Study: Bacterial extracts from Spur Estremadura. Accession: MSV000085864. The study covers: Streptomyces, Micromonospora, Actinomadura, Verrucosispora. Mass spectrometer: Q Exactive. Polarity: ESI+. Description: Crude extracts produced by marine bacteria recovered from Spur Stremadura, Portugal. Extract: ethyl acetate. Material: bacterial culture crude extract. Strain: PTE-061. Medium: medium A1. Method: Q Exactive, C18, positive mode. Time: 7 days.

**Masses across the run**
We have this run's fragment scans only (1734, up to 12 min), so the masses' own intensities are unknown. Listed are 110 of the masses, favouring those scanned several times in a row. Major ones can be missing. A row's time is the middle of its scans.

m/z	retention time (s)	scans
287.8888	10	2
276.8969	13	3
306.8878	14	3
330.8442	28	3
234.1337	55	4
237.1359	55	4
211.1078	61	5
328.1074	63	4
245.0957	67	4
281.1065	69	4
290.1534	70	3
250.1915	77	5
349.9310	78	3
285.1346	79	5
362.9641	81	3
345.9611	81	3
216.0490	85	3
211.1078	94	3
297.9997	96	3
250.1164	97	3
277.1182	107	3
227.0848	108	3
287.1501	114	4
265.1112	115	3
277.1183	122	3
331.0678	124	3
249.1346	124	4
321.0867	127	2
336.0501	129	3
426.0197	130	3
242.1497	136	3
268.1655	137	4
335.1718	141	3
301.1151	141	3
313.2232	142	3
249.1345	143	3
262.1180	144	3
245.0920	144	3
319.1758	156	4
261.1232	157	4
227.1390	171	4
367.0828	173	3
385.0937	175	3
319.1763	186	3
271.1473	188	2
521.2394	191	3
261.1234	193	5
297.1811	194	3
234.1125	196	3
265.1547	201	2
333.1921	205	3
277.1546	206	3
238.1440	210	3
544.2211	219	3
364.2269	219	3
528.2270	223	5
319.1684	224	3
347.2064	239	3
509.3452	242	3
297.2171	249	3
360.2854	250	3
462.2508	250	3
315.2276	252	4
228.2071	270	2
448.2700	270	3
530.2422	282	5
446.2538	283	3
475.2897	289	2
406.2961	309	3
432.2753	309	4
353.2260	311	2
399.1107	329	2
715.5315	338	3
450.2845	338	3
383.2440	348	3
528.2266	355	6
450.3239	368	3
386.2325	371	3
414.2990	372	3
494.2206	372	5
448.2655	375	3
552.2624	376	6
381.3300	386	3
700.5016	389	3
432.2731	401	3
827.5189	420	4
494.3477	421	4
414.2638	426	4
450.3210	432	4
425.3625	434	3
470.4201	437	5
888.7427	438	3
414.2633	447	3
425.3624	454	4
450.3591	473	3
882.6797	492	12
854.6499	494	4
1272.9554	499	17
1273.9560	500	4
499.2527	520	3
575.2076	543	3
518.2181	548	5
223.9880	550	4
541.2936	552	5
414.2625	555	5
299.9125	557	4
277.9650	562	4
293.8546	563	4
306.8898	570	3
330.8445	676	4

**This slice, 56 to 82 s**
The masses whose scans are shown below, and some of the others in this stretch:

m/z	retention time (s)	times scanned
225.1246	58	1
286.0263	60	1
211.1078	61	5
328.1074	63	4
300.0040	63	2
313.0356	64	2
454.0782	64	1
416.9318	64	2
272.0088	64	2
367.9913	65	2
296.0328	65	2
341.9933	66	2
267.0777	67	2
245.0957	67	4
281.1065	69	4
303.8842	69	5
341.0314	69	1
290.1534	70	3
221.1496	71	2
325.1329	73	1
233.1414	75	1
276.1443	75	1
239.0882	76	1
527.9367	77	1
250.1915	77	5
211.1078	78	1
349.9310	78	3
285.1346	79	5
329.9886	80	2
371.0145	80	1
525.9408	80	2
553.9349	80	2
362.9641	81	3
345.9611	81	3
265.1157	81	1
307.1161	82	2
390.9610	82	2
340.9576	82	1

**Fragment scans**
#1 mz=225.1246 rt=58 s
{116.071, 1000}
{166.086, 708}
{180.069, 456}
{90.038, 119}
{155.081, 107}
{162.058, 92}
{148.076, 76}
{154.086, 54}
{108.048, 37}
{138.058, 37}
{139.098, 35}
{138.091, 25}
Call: Low-mass fragments fit 155.081 C7H11N2O2+, 154.086 C8H12NO2+, 116.071 C5H10NO2+. No confident formula. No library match.

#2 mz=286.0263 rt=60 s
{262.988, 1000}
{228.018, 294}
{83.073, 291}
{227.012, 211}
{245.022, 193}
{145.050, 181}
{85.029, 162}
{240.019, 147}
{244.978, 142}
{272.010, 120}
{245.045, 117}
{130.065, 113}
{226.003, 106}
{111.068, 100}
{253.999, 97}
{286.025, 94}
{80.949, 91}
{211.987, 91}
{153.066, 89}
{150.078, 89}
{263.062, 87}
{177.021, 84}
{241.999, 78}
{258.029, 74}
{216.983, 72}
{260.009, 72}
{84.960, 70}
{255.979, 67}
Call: Low-mass fragments fit 150.078 C6H8N5+. No confident formula. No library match.

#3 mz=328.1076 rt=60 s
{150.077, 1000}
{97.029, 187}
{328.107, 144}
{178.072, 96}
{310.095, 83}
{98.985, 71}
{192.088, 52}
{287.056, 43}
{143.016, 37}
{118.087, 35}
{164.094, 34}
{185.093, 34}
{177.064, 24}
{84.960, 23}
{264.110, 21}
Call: Fragments: 192.088 C8H10N5O+, 178.072 C7H8N5O+, 150.077 C6H8N5+, 97.029 C5H5O2+. Likely formula C12H17N5O4S ([M+H]+, ion C12H18N5O4S+). Confidence 0.87.

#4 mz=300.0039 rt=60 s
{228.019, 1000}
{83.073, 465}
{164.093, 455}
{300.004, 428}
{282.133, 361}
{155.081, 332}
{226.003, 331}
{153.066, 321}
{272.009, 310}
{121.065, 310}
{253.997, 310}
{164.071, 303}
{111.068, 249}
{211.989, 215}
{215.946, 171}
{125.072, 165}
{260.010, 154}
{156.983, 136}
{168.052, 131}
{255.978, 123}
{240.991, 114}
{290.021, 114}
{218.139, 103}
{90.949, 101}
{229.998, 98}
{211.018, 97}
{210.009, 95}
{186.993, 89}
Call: Likely iron adduct ion: FeC9H12N2O6+. Confidence 0.79.

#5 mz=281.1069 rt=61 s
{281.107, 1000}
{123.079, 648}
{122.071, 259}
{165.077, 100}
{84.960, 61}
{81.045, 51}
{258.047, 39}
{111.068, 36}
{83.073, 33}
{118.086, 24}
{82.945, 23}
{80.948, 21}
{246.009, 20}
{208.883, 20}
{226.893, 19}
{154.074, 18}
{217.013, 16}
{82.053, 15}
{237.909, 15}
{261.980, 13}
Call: Fragment formulas: 165.077 C7H9N4O+, 122.071 C6H8N3+, 81.045 C4H5N2+. [M+H]+ of C12H16N4O2S; best candidate, uncertain: Cc1ncc(Cn2c(C)c(CCO)sc2=O)c(N)n1. Confidence 0.63.
Candidates for C12H16N4O2S [M+H]+, with the chance of each: 0.63 Cc1ncc(Cn2c(C)c(CCO)sc2=O)c(N)n1 | 0.37 other

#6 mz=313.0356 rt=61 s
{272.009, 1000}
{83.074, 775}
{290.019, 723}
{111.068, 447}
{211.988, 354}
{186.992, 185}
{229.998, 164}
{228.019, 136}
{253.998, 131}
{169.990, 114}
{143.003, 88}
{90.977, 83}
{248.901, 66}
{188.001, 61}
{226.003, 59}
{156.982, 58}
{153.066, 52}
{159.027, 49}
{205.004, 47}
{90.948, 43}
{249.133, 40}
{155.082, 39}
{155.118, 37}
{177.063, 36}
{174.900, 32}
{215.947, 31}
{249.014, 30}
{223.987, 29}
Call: Likely iron adduct ion: FeC7H18N4O4Cl+. Confidence 0.75.

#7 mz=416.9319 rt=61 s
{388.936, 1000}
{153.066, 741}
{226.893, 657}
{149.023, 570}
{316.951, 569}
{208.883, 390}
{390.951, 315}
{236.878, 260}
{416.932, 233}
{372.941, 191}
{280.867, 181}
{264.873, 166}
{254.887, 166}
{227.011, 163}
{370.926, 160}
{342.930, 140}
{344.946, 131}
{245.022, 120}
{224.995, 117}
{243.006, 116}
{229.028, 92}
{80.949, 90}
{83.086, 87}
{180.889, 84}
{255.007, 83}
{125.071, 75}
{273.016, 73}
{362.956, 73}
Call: Reads as inorganic or metal-containing ion. Confidence 0.80.

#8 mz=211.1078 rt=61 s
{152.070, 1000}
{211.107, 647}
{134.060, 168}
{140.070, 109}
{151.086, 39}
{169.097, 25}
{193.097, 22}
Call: Assigned product ions: 152.070 C8H10NO2+, 140.070 C7H10NO2+, 134.060 C8H8NO+. [M+H]+ of C10H14N2O3; best candidate, uncertain: CC(=O)NCc1c(CO)cnc(C)c1O. Confidence 0.65. Class: Pyridines and derivatives.
Candidates for C10H14N2O3 [M+H]+, with the chance of each: 0.65 CC(=O)NCc1c(CO)cnc(C)c1O | 0.04 CC(=O)NCc1c(C)cc(C)n(O)c1=O | 0.04 CC(=O)OCc1cnc(C)c(O)c1CN | 0.27 other

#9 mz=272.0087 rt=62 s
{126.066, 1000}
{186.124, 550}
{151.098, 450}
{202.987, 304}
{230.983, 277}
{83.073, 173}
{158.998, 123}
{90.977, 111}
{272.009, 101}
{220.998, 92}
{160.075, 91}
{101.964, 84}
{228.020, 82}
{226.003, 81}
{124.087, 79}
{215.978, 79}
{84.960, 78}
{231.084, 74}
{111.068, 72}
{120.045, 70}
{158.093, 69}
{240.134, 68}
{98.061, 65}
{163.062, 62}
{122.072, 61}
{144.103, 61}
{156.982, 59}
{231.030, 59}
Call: No confident formula. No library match.

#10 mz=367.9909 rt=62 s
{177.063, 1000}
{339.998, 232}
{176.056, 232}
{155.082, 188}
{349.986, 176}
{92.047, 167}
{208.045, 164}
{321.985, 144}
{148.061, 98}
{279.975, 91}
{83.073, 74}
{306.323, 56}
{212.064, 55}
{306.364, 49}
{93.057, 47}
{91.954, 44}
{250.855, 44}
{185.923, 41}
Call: Losses from the precursor: CH2O2 to 321.985. Low-mass fragments fit 155.082 C7H11N2O2+, 148.061 C5H10NO4+. No confident formula. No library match.

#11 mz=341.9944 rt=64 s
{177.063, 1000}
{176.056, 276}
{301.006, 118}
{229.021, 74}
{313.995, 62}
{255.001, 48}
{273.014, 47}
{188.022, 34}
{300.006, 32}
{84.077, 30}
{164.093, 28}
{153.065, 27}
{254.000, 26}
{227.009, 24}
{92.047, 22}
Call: Ranked ion formulas (unconfirmed): C9H12NO9S2+, score 0.10. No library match.

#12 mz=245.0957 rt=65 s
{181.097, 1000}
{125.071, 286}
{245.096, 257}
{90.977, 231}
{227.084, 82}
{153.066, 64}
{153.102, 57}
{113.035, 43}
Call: Ion formula C10H17N2O3S+; adduct and structure open. Confidence 0.99.

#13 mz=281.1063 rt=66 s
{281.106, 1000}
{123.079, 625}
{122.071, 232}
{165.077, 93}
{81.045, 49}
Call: [M+H]+ of C12H16N4O2S; best candidate, uncertain: Cc1ncc(Cn2c(C)c(CCO)sc2=O)c(N)n1. Confidence 0.66.
Candidates for C12H16N4O2S [M+H]+, with the chance of each: 0.66 Cc1ncc(Cn2c(C)c(CCO)sc2=O)c(N)n1 | 0.34 other

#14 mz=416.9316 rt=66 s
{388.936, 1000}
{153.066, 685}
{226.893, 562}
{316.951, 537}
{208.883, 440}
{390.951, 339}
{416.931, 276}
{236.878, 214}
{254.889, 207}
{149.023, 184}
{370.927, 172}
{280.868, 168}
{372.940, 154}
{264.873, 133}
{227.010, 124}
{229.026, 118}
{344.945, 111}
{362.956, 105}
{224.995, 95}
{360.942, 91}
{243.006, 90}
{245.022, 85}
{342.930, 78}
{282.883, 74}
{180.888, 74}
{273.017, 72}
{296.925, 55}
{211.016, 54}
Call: Reads as inorganic or metal-containing ion. Confidence 0.80.

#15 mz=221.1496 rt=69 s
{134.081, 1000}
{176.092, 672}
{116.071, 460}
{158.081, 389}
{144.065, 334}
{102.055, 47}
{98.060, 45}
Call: Assigned product ions: 176.092 C7H14NO4+, 134.081 C5H12NO3+, 116.071 C5H10NO2+. Ion formula C9H21N2O4+; adduct and structure open. Confidence 0.99.

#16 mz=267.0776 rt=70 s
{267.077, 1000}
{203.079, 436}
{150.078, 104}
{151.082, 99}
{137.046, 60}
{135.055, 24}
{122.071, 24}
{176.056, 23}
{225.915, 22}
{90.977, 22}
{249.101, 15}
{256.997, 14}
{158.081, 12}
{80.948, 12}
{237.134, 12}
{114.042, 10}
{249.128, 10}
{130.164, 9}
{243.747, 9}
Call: Likely formula C10H16N2O3S ([M+Na]+, ion C10H16N2NaO3S+). This ion alone may not settle the call. Confidence 0.92.

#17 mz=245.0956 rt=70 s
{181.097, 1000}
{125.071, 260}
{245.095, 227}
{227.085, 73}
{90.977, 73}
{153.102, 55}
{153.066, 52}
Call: Comes out with scan 16, and together they fit one molecule, C10H16N2O3S, as [M+Na]+ there and [M+H]+ here. The ion is then C10H17N2O3S+.

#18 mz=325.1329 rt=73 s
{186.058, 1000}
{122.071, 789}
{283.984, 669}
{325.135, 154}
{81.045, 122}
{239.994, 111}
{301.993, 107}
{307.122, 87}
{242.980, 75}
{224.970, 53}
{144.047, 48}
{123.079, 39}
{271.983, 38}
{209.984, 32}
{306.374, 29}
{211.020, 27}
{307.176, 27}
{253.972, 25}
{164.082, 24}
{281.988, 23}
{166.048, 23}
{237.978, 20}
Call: Low-mass fragments fit 122.071 C6H8N3+, 81.045 C4H5N2+. No confident formula. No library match.

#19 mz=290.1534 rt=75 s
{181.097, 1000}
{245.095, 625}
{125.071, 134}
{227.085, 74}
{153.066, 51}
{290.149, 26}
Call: Losses from the precursor: C2H7N to 245.095. Tentative composition C12H24N3O3S+. Confidence 0.62.

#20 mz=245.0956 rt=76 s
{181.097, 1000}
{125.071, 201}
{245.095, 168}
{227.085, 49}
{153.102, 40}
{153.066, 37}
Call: Appears at about the same time as scan 16, and the two masses fit one molecule, C10H16N2O3S, as [M+Na]+ there and [M+H]+ here. That would make the ion C10H17N2O3S+.

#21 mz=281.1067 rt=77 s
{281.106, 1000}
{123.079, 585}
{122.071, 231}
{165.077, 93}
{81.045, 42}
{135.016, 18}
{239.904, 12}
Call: Fragment formulas: 165.077 C7H9N4O+, 122.071 C6H8N3+, 81.045 C4H5N2+. [M+H]+ of C12H16N4O2S; best candidate, uncertain: Cc1ncc(Cn2c(C)c(CCO)sc2=O)c(N)n1. Confidence 0.66.
Candidates for C12H16N4O2S [M+H]+, with the chance of each: 0.66 Cc1ncc(Cn2c(C)c(CCO)sc2=O)c(N)n1 | 0.34 other

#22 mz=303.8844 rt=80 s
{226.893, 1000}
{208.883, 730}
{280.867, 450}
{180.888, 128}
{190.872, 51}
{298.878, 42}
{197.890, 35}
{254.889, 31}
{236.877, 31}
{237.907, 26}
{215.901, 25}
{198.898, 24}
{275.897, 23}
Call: Reads as inorganic or metal-containing ion. Confidence 0.80.

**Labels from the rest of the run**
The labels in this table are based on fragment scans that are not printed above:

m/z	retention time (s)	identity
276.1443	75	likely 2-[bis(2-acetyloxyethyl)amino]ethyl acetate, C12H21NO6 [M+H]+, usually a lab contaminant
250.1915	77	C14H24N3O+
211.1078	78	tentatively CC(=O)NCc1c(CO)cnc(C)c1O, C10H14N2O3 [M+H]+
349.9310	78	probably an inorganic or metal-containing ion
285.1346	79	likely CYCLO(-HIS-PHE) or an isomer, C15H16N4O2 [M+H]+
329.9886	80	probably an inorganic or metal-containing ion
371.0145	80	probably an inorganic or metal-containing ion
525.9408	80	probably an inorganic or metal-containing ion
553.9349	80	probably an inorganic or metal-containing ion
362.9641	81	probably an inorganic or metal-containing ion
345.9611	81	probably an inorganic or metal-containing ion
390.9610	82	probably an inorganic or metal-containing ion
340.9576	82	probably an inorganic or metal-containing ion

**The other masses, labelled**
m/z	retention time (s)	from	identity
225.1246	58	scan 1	no label
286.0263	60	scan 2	no label
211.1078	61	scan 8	tentatively CC(=O)NCc1c(CO)cnc(C)c1O, C10H14N2O3 [M+H]+
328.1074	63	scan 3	probably C12H17N5O4S [M+H]+
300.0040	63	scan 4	probably an iron adduct ion
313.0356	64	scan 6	probably an iron adduct ion
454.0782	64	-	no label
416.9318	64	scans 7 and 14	probably an inorganic or metal-containing ion
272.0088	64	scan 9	no label
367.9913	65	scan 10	no label
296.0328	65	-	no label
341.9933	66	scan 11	no label
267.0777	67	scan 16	probably C10H16N2O3S [M+Na]+
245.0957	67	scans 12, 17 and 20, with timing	probably [M+H]+ of the molecule that gives 267.0777 (C10H16N2O3S)
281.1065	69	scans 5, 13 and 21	tentatively Cc1ncc(Cn2c(C)c(CCO)sc2=O)c(N)n1, C12H16N4O2S [M+H]+
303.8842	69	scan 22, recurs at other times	probably an inorganic or metal-containing ion (perhaps background, or a peak's tail)
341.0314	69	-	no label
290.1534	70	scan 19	tentatively C12H24N3O3S+
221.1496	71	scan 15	C9H21N2O4+
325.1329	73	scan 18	no label
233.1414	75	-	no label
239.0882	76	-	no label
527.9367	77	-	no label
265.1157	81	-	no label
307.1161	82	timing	probably [M+Na]+ of the molecule that gives 285.1346 (likely CYCLO(-HIS-PHE) or an isomer)

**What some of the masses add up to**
- At 67 s, 2 masses probably come from one molecule, C10H16N2O3S: 267.0777 [M+Na]+ and 245.0957 [M+H]+.
- At 79 s, 2 masses probably come from one molecule, likely CYCLO(-HIS-PHE) or an isomer (C15H16N4O2): 285.1346 [M+H]+ and 307.1161 [M+Na]+.